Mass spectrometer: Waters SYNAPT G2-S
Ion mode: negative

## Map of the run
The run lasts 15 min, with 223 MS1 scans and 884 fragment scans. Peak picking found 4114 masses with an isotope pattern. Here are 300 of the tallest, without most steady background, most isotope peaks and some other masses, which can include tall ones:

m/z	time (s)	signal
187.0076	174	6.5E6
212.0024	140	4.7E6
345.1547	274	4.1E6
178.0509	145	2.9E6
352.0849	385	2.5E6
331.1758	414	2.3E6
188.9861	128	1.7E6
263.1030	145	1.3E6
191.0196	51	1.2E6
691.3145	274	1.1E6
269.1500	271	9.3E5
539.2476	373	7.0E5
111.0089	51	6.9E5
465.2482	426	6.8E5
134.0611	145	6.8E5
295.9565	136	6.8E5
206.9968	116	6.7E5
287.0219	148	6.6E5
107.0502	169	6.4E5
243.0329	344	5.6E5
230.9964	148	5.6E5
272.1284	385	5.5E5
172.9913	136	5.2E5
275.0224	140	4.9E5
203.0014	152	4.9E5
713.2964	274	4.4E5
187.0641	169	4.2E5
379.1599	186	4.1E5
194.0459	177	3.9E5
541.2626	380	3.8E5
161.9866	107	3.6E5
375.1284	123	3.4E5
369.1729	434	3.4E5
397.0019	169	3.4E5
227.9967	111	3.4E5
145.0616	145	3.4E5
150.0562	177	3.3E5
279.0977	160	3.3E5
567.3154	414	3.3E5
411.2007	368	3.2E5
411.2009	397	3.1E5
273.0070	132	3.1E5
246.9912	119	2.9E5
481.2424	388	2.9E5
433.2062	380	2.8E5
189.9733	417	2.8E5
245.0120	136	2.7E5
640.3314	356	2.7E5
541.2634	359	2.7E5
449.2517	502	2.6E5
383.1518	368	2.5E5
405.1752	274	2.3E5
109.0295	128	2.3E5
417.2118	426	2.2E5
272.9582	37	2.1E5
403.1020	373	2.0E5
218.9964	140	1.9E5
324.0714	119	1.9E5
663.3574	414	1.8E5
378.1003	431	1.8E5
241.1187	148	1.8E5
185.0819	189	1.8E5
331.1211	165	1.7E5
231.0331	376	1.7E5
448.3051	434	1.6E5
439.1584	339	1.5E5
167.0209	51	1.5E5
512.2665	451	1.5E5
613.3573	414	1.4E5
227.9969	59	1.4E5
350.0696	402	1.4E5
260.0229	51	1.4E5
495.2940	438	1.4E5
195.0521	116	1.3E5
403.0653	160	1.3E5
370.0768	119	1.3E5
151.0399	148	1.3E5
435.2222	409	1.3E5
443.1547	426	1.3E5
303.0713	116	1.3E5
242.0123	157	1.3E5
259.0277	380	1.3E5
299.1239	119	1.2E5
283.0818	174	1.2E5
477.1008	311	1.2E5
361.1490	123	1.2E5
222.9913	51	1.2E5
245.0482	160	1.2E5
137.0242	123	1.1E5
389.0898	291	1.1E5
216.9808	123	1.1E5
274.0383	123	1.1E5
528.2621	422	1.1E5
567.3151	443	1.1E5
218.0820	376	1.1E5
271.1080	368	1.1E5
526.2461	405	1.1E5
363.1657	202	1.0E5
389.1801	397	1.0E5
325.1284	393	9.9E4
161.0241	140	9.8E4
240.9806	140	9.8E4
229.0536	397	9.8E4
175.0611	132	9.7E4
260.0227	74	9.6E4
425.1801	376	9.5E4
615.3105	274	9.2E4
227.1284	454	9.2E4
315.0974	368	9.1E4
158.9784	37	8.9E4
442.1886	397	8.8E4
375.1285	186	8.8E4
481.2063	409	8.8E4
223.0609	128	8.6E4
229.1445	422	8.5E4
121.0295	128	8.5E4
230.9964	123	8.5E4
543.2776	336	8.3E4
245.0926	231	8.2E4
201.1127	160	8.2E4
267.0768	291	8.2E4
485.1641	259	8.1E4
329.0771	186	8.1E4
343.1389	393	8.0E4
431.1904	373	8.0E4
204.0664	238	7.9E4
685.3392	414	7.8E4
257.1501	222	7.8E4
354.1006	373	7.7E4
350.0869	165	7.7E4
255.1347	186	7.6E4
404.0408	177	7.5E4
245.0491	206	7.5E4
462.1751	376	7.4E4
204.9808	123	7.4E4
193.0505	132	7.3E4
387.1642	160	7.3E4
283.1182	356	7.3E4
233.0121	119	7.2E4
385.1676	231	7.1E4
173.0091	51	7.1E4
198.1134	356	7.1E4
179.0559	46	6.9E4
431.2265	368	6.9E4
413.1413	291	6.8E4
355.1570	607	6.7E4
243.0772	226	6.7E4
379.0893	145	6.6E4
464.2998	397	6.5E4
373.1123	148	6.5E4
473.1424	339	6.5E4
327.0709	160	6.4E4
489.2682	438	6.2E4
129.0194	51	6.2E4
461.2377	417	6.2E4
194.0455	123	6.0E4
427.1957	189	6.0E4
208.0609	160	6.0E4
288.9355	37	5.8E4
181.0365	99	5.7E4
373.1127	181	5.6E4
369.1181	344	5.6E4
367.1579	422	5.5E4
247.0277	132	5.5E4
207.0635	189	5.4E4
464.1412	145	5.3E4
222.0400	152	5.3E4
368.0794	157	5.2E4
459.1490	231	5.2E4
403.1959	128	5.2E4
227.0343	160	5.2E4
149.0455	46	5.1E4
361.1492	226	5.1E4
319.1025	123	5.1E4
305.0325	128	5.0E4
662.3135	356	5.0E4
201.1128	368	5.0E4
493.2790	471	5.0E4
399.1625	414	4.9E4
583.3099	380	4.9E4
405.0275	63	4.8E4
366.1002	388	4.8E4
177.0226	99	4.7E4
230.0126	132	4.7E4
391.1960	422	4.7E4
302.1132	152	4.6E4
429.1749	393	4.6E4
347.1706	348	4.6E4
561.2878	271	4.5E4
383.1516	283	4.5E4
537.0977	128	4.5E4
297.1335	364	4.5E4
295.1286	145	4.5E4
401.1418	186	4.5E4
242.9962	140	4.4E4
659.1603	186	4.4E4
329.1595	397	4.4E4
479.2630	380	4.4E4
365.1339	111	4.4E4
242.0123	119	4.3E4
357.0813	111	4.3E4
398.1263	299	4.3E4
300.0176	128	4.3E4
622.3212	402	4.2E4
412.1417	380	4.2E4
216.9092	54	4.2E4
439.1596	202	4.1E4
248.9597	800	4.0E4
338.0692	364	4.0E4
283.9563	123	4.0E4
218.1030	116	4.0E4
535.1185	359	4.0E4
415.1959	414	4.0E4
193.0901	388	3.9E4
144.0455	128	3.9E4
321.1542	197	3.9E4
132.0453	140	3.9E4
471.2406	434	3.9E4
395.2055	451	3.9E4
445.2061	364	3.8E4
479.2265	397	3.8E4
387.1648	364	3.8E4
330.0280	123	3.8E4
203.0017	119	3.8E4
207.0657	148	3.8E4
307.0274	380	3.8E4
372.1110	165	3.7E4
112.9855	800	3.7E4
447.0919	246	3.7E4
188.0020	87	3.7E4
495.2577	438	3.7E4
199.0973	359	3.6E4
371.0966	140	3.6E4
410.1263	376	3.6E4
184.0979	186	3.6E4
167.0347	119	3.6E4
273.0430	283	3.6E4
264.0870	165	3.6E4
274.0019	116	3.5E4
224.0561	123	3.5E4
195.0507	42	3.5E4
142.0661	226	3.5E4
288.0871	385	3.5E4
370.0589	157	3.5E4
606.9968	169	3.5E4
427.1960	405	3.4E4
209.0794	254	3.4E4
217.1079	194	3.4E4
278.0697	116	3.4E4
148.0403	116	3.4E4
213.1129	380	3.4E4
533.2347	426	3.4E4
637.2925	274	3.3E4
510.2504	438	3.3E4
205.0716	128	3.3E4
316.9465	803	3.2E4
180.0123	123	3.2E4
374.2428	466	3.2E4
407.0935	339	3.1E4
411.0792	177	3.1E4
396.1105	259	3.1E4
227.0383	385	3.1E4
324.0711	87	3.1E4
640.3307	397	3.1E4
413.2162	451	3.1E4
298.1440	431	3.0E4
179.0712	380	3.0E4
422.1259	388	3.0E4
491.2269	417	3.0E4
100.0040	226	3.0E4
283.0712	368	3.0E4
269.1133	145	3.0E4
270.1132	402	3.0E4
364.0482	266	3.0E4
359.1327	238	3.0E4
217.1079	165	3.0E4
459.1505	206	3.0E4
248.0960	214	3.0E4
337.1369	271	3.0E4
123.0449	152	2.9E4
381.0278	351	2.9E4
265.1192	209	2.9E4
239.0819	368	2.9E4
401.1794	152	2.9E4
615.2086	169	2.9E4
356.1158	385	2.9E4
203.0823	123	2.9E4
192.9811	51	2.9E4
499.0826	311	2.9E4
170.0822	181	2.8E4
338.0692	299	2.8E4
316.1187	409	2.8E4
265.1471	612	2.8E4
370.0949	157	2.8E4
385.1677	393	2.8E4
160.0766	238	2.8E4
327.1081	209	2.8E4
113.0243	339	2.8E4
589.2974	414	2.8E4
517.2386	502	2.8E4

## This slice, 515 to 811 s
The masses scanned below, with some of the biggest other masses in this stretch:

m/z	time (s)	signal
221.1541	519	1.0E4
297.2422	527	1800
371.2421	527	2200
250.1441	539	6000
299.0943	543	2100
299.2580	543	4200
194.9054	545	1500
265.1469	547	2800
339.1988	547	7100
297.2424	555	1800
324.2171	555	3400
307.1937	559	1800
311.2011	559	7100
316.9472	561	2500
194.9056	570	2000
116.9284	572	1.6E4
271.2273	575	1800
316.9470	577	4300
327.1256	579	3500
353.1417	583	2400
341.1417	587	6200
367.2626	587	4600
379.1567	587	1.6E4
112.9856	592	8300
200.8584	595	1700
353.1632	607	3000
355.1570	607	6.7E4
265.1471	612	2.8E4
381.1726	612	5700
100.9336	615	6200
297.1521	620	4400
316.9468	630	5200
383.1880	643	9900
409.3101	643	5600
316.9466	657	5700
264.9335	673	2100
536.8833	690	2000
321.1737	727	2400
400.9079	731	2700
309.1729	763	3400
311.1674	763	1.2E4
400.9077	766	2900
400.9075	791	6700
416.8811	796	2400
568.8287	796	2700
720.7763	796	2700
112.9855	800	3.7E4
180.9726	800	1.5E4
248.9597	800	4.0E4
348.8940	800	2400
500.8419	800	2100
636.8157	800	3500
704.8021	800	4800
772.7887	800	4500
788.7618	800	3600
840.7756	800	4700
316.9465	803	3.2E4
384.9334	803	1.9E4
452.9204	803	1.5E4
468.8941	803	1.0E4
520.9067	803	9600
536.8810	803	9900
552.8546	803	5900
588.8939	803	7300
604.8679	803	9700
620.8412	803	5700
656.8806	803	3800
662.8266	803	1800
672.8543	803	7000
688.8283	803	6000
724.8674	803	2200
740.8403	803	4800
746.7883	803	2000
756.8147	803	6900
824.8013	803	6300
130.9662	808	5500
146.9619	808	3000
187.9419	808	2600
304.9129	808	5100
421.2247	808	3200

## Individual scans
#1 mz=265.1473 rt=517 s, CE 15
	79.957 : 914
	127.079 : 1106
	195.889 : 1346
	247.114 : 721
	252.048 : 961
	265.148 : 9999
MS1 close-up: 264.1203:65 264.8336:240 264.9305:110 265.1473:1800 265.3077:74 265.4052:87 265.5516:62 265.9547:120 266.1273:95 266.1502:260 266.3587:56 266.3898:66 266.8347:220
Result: Ion formula probably C12H25O4S-.

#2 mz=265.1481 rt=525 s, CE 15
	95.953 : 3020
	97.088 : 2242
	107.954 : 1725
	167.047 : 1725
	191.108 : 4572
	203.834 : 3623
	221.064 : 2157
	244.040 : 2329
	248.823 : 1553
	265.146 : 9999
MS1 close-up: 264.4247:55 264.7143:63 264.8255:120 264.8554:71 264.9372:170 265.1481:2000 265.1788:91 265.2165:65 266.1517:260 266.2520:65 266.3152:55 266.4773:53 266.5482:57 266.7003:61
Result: Ion formula probably C12H25O4S-. This scan alone may not settle the call. Much of the strong signal is not assigned to this ion.

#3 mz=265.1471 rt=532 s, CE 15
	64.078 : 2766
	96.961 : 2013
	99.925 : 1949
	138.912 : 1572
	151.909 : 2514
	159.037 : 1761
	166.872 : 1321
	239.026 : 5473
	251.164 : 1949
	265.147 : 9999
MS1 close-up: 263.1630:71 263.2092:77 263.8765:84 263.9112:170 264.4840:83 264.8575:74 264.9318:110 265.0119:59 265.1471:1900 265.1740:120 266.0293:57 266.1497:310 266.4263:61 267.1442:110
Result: Ion formula probably C12H25O4S-. This scan alone may not settle the call. Much of the strong signal is not assigned to this ion.

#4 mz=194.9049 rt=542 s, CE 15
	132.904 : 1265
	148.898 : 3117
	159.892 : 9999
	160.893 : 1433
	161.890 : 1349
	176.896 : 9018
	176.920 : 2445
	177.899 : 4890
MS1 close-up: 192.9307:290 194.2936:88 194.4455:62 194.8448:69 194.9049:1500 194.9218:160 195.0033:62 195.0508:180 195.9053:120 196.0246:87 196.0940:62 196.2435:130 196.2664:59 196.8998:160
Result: Reads as inorganic or metal-containing ion. The spectrum may be mixed.

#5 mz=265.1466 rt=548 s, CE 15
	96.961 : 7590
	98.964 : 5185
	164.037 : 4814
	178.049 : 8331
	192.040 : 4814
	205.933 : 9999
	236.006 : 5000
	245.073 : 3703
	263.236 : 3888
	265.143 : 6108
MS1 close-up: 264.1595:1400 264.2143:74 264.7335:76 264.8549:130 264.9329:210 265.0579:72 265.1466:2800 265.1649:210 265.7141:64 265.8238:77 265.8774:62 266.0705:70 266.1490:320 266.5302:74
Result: Composition C12H25O4S-; not identified further. This scan alone may not settle the call. Much of the strong signal is not assigned to this ion.

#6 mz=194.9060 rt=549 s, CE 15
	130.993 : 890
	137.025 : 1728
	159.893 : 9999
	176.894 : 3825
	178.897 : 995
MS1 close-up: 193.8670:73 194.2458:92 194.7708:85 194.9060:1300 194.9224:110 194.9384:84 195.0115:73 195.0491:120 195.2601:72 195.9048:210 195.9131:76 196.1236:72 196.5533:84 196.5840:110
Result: Reads as inorganic or metal-containing ion. This scan alone may not settle the call. The spectrum may be mixed.

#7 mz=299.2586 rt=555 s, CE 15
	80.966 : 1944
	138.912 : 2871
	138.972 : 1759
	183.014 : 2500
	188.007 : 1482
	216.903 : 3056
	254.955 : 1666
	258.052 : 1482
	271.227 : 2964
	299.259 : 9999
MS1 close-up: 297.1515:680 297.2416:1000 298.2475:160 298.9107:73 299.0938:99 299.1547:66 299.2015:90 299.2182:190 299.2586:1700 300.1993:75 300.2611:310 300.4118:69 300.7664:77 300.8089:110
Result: Mass differences fit C2H4 to 271.227. Ion formula probably C18H35O3-. Much of the strong signal is not assigned to this ion.

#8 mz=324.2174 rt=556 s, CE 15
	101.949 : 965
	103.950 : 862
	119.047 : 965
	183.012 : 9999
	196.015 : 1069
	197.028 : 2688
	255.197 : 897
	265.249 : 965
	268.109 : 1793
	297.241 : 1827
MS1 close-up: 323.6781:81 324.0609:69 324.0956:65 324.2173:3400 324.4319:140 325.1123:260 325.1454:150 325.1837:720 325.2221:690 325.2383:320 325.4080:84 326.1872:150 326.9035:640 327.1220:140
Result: Ion formula probably C18H30NO4-. Much of the strong signal is not assigned to this ion.

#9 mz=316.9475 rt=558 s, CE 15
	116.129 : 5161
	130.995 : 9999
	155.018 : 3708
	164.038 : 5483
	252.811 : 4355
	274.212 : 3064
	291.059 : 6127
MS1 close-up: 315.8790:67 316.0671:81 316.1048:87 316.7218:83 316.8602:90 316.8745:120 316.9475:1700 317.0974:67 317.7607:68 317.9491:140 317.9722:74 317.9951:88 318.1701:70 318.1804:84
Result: Reads as inorganic or metal-containing ion. This scan alone may not settle the call.

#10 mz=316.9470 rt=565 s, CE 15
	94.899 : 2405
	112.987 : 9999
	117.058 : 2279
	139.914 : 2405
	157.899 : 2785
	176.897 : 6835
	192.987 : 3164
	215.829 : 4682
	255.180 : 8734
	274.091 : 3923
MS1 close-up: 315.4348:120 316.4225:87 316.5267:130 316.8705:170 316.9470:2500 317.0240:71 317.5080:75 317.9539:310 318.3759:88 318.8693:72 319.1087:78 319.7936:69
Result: Reads as inorganic or metal-containing ion. This scan alone may not settle the call.

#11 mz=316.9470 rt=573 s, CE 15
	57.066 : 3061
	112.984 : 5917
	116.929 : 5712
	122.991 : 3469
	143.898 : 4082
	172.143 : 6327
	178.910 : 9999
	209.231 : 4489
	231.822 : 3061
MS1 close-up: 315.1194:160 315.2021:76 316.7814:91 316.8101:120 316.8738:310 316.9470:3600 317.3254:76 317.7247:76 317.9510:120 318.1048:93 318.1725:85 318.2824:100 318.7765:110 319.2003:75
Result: Reads as inorganic or metal-containing ion. This scan alone may not settle the call.

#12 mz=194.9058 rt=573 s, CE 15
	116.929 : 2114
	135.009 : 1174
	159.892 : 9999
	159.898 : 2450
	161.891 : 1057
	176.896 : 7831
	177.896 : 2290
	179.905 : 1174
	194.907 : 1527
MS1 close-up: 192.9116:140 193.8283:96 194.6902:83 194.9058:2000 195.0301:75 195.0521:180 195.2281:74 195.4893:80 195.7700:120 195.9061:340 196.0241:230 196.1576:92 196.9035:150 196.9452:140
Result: Reads as inorganic or metal-containing ion. The spectrum may be mixed.

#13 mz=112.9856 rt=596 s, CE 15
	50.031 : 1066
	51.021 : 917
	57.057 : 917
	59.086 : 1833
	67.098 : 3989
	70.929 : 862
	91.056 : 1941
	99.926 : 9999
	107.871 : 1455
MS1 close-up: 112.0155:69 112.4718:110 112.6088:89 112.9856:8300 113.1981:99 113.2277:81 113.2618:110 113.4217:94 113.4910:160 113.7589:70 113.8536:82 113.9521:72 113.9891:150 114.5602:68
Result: Formula: undetermined. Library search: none.

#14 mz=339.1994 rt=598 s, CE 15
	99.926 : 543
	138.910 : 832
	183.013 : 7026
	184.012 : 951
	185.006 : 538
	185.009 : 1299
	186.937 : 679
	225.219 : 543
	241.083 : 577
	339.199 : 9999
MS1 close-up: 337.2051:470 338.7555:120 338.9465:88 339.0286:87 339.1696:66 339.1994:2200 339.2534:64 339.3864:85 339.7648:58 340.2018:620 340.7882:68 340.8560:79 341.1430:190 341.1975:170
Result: C19H31O3S-; most likely C19H32O3S as [M-H]-. No structure assigned.
Ranked candidates for C19H32O3S [M-H]-: 4-tridecylbenzenesulfonic acid, CCCCCCCCCCCCCc1ccc(S(=O)(=O)O)cc1 37% | 4-tridecan-3-ylbenzenesulfonic acid, CCCCCCCCCCC(CC)c1ccc(S(=O)(=O)O)cc1 3% | something else 60%

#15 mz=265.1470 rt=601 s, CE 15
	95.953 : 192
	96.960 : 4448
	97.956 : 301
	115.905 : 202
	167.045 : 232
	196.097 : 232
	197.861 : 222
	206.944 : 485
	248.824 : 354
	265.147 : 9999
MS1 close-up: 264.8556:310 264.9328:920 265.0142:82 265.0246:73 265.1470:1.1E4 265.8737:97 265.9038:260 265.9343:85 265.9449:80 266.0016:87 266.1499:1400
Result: C12H25O4S-; most likely C12H26O4S as [M-H]-. No structure assigned. Class: Organic sulfuric acids and derivatives.
Ranked candidates for C12H26O4S [M-H]-: Dodecyl sulfate, CCCCCCCCCCCCOS(=O)(=O)O 43% | 2-ethyldecyl hydrogen sulfate, CCCCCCCCC(CC)COS(=O)(=O)O 4% | 2-butyloctyl hydrogen sulfate, CCCCCCC(CCCC)COS(=O)(=O)O 4% | something else 49%

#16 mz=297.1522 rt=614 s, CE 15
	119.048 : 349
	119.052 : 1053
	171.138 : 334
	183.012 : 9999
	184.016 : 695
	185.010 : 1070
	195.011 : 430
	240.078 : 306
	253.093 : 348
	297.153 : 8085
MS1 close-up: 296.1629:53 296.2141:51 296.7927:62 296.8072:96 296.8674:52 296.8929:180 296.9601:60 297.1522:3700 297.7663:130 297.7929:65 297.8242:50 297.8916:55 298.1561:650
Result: C16H25O3S-; most likely C16H26O3S as [M-H]-. No structure assigned. Class: Benzene and substituted derivatives.
Ranked candidates for C16H26O3S [M-H]-: 4-decan-3-ylbenzenesulfonic acid, CCCCCCCC(CC)c1ccc(S(=O)(=O)O)cc1 18% | 4-decan-2-ylbenzenesulfonic acid, CCCCCCCCC(C)c1ccc(S(=O)(=O)O)cc1 7% | 4-decylbenzenesulfonic acid, CCCCCCCCCCc1ccc(S(=O)(=O)O)cc1 5% | 4-decan-5-ylbenzenesulfonic acid, CCCCCC(CCCC)c1ccc(S(=O)(=O)O)cc1 4% | C10-LAS, CCCCCCC(CCC)c1ccc(S(=O)(=O)O)cc1 4% | something else 62%

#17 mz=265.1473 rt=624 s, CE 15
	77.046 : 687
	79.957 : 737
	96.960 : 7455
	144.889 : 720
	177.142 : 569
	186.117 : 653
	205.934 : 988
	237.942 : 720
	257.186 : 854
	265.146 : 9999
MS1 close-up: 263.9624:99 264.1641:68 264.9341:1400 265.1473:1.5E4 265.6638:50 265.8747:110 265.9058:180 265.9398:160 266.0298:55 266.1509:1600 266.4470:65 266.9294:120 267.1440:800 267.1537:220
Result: Ion formula probably C12H25O4S-. Class: Organic sulfuric acids and derivatives.
Ranked candidates for C12H26O4S [M-H]-: Dodecyl sulfate, CCCCCCCCCCCCOS(=O)(=O)O 20% | dodecan-5-yl hydrogen sulfate, CCCCCCCC(CCCC)OS(=O)(=O)O 4% | dodecan-4-yl hydrogen sulfate, CCCCCCCCC(CCC)OS(=O)(=O)O 4% | something else 72%

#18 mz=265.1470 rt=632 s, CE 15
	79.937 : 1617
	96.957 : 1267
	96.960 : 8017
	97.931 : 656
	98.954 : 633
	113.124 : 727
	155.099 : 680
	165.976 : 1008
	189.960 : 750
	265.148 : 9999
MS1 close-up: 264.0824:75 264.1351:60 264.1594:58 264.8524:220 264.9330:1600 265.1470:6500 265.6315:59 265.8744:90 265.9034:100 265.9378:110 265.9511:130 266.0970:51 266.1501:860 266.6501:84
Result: C12H25O4S-; most likely C12H26O4S as [M-H]-. No structure assigned. Class: Organic sulfuric acids and derivatives. This scan alone may not settle the call.
Ranked candidates for C12H26O4S [M-H]-: Dodecyl sulfate, CCCCCCCCCCCCOS(=O)(=O)O 21% | 2-butyloctyl hydrogen sulfate, CCCCCCC(CCCC)COS(=O)(=O)O 7% | 2-ethyldecyl hydrogen sulfate, CCCCCCCCC(CC)COS(=O)(=O)O 6% | something else 66%

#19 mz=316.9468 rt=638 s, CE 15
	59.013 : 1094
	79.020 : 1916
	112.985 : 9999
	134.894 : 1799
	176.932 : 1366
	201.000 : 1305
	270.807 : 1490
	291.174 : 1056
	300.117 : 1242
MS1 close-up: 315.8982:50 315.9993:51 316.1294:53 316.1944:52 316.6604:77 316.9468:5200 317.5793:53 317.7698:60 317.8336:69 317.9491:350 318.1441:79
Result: Formula: undetermined. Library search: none.

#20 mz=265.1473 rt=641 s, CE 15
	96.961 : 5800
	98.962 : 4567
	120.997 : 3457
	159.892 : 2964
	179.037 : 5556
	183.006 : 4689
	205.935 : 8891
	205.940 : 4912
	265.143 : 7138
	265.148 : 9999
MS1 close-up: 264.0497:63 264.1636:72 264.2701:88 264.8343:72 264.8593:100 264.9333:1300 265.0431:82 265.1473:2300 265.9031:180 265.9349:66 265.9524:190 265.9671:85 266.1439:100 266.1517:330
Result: Composition C12H25O4S-; not identified further. This scan alone may not settle the call. Much of the strong signal is not assigned to this ion.

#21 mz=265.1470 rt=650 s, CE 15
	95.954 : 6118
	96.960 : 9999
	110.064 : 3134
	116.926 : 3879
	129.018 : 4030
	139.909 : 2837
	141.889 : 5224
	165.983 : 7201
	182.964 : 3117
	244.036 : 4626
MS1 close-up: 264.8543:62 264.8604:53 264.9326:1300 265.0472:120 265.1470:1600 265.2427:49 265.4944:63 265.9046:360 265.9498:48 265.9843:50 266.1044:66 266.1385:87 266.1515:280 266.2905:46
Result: Ion formula probably C12H25O4S-. This scan alone may not settle the call. Much of the strong signal is not assigned to this ion. The spectrum may be mixed.

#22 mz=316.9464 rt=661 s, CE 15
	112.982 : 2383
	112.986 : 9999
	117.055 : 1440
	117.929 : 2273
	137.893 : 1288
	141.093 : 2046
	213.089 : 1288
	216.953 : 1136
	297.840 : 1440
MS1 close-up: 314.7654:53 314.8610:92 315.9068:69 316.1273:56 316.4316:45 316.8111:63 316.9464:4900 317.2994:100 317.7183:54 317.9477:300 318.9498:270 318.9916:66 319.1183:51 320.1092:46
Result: Formula: undetermined. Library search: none.

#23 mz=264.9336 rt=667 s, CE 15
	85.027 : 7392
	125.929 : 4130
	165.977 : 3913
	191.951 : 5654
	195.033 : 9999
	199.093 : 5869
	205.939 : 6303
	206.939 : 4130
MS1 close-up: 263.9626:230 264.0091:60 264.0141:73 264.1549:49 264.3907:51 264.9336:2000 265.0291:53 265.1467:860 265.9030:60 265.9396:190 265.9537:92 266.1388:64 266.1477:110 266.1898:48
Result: Reads as inorganic or metal-containing ion. This scan alone may not settle the call.

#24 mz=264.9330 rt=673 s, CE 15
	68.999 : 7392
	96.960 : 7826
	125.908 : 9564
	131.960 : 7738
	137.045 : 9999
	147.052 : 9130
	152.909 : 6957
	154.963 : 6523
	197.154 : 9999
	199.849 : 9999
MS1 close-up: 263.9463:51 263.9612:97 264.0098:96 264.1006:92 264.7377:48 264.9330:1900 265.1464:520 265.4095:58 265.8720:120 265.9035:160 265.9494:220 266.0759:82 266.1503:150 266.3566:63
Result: Reads as inorganic or metal-containing ion. This scan alone may not settle the call.

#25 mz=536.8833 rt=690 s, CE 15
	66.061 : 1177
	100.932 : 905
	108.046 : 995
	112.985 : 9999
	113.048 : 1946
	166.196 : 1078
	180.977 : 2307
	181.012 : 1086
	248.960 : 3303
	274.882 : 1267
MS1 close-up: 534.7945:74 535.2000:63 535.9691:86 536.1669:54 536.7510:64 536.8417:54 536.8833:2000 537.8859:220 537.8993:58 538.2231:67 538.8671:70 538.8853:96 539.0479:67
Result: Reads as inorganic or metal-containing ion.

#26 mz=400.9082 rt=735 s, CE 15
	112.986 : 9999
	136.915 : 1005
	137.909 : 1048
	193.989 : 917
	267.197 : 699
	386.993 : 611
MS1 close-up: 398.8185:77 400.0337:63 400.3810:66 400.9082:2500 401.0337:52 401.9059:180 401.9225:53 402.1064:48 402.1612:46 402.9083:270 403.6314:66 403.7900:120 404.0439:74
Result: Reads as salt cluster ion (C6H6O12Na4K-). This scan alone may not settle the call.

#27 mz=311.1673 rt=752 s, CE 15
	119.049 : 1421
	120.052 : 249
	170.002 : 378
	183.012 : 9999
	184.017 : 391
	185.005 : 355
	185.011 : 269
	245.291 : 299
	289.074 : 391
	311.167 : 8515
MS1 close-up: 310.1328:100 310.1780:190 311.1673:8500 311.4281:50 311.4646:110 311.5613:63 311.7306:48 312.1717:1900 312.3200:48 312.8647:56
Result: C17H27O3S-; most likely C17H28O3S as [M-H]-. No structure assigned. This scan alone may not settle the call.
Ranked candidates for C17H28O3S [M-H]-: 4-undecylbenzenesulfonic acid, CCCCCCCCCCCc1ccc(S(=O)(=O)O)cc1 18% | 4-undecan-3-ylbenzenesulfonic acid, CCCCCCCCC(CC)c1ccc(S(=O)(=O)O)cc1 4% | something else 78%

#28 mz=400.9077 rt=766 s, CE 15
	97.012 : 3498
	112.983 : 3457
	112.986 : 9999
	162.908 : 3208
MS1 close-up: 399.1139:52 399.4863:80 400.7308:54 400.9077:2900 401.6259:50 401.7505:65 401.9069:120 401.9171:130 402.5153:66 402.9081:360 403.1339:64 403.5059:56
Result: Reads as salt cluster ion (C6H6O12Na4K-). This scan alone may not settle the call.

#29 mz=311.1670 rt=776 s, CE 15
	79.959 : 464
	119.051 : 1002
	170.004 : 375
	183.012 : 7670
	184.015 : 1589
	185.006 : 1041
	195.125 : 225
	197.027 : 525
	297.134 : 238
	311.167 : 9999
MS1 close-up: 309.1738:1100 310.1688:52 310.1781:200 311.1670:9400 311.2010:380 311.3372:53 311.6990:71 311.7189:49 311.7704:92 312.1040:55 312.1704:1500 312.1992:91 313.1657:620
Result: C17H27O3S-; most likely C17H28O3S as [M-H]-. No structure assigned. Class: Benzene and substituted derivatives. This scan alone may not settle the call.
Ranked candidates for C17H28O3S [M-H]-: 4-undecan-3-ylbenzenesulfonic acid, CCCCCCCCC(CC)c1ccc(S(=O)(=O)O)cc1 9% | C11-LAS, CCCCCCC(CCCC)c1ccc(S(=O)(=O)O)cc1 7% | 4-undecan-4-ylbenzenesulfonic acid, CCCCCCCC(CCC)c1ccc(S(=O)(=O)O)cc1 (in silico) 3% | something else 81%

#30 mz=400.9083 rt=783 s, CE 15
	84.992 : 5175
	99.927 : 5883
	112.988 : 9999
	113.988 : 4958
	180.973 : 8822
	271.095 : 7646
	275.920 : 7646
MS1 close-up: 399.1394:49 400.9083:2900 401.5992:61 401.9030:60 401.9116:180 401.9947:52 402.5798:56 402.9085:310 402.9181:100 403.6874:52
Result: Reads as salt cluster ion (C6O6F9NaK-). This scan alone may not settle the call.

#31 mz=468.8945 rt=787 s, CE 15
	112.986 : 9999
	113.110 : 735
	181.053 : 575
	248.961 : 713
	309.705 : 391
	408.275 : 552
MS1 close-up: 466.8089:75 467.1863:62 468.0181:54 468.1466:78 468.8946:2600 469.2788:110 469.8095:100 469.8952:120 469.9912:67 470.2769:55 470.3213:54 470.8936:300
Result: Reads as inorganic or metal-containing ion. This scan alone may not settle the call.

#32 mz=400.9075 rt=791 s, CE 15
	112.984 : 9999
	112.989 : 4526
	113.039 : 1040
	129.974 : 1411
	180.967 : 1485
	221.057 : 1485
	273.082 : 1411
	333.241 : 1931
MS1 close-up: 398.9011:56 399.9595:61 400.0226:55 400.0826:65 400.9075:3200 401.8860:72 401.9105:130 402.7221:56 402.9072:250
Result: Reads as inorganic or metal-containing ion. This scan alone may not settle the call.

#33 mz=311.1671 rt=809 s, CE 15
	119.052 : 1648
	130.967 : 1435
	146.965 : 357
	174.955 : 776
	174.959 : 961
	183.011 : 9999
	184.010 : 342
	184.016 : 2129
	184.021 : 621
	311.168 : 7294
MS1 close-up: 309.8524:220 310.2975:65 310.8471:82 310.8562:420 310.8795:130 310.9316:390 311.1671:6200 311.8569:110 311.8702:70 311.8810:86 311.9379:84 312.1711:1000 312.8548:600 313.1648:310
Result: C17H27O3S-; most likely C17H28O3S as [M-H]-. No structure assigned. Class: Benzene and substituted derivatives.

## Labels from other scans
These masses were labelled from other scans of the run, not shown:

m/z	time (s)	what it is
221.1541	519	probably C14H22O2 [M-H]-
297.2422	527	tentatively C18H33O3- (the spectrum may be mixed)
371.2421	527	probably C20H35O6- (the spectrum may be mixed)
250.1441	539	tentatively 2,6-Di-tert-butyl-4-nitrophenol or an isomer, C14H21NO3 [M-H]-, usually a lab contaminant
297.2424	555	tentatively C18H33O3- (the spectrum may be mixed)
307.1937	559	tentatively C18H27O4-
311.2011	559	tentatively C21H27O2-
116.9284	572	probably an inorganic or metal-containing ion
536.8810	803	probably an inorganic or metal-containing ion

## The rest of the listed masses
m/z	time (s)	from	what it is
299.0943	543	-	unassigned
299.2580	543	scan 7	tentatively C18H35O3- (the spectrum may be mixed)
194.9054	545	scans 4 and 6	probably an inorganic or metal-containing ion
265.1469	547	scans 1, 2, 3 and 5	tentatively C12H25O4S-
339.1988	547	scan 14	probably C19H32O3S [M-H]-
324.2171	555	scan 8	tentatively C18H30NO4- (the spectrum may be mixed)
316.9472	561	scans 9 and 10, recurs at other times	probably an inorganic or metal-containing ion (perhaps background, or a peak's tail)
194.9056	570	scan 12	probably an inorganic or metal-containing ion
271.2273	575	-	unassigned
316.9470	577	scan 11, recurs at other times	probably an inorganic or metal-containing ion (perhaps background, or a peak's tail)
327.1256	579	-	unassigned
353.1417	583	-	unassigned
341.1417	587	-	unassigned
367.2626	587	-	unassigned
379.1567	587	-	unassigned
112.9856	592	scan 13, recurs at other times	unassigned (perhaps background, or a peak's tail)
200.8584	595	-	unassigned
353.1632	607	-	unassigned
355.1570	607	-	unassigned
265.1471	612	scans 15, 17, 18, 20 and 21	probably C12H26O4S [M-H]-
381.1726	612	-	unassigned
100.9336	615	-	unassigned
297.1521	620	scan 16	probably C16H26O3S [M-H]-
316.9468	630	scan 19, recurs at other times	unassigned (perhaps background, or a peak's tail)
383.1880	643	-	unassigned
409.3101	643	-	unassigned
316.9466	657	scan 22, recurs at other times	unassigned (perhaps background, or a peak's tail)
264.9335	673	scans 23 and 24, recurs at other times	probably an inorganic or metal-containing ion (perhaps background, or a peak's tail)
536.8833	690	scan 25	probably an inorganic or metal-containing ion
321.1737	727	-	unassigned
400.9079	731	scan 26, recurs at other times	probably a salt cluster ion (perhaps background, or a peak's tail)
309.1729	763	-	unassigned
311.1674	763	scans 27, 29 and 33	probably C17H28O3S [M-H]-
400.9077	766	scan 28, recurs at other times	probably a salt cluster ion (perhaps background, or a peak's tail)
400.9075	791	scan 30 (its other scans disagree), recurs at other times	probably a salt cluster ion (perhaps background, or a peak's tail)
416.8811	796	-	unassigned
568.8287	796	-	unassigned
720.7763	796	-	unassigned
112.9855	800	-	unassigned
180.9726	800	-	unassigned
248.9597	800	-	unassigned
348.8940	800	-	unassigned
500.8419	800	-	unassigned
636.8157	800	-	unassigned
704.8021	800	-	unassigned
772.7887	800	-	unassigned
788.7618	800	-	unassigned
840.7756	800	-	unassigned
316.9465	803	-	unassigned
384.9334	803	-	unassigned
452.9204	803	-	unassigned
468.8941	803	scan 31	probably an inorganic or metal-containing ion
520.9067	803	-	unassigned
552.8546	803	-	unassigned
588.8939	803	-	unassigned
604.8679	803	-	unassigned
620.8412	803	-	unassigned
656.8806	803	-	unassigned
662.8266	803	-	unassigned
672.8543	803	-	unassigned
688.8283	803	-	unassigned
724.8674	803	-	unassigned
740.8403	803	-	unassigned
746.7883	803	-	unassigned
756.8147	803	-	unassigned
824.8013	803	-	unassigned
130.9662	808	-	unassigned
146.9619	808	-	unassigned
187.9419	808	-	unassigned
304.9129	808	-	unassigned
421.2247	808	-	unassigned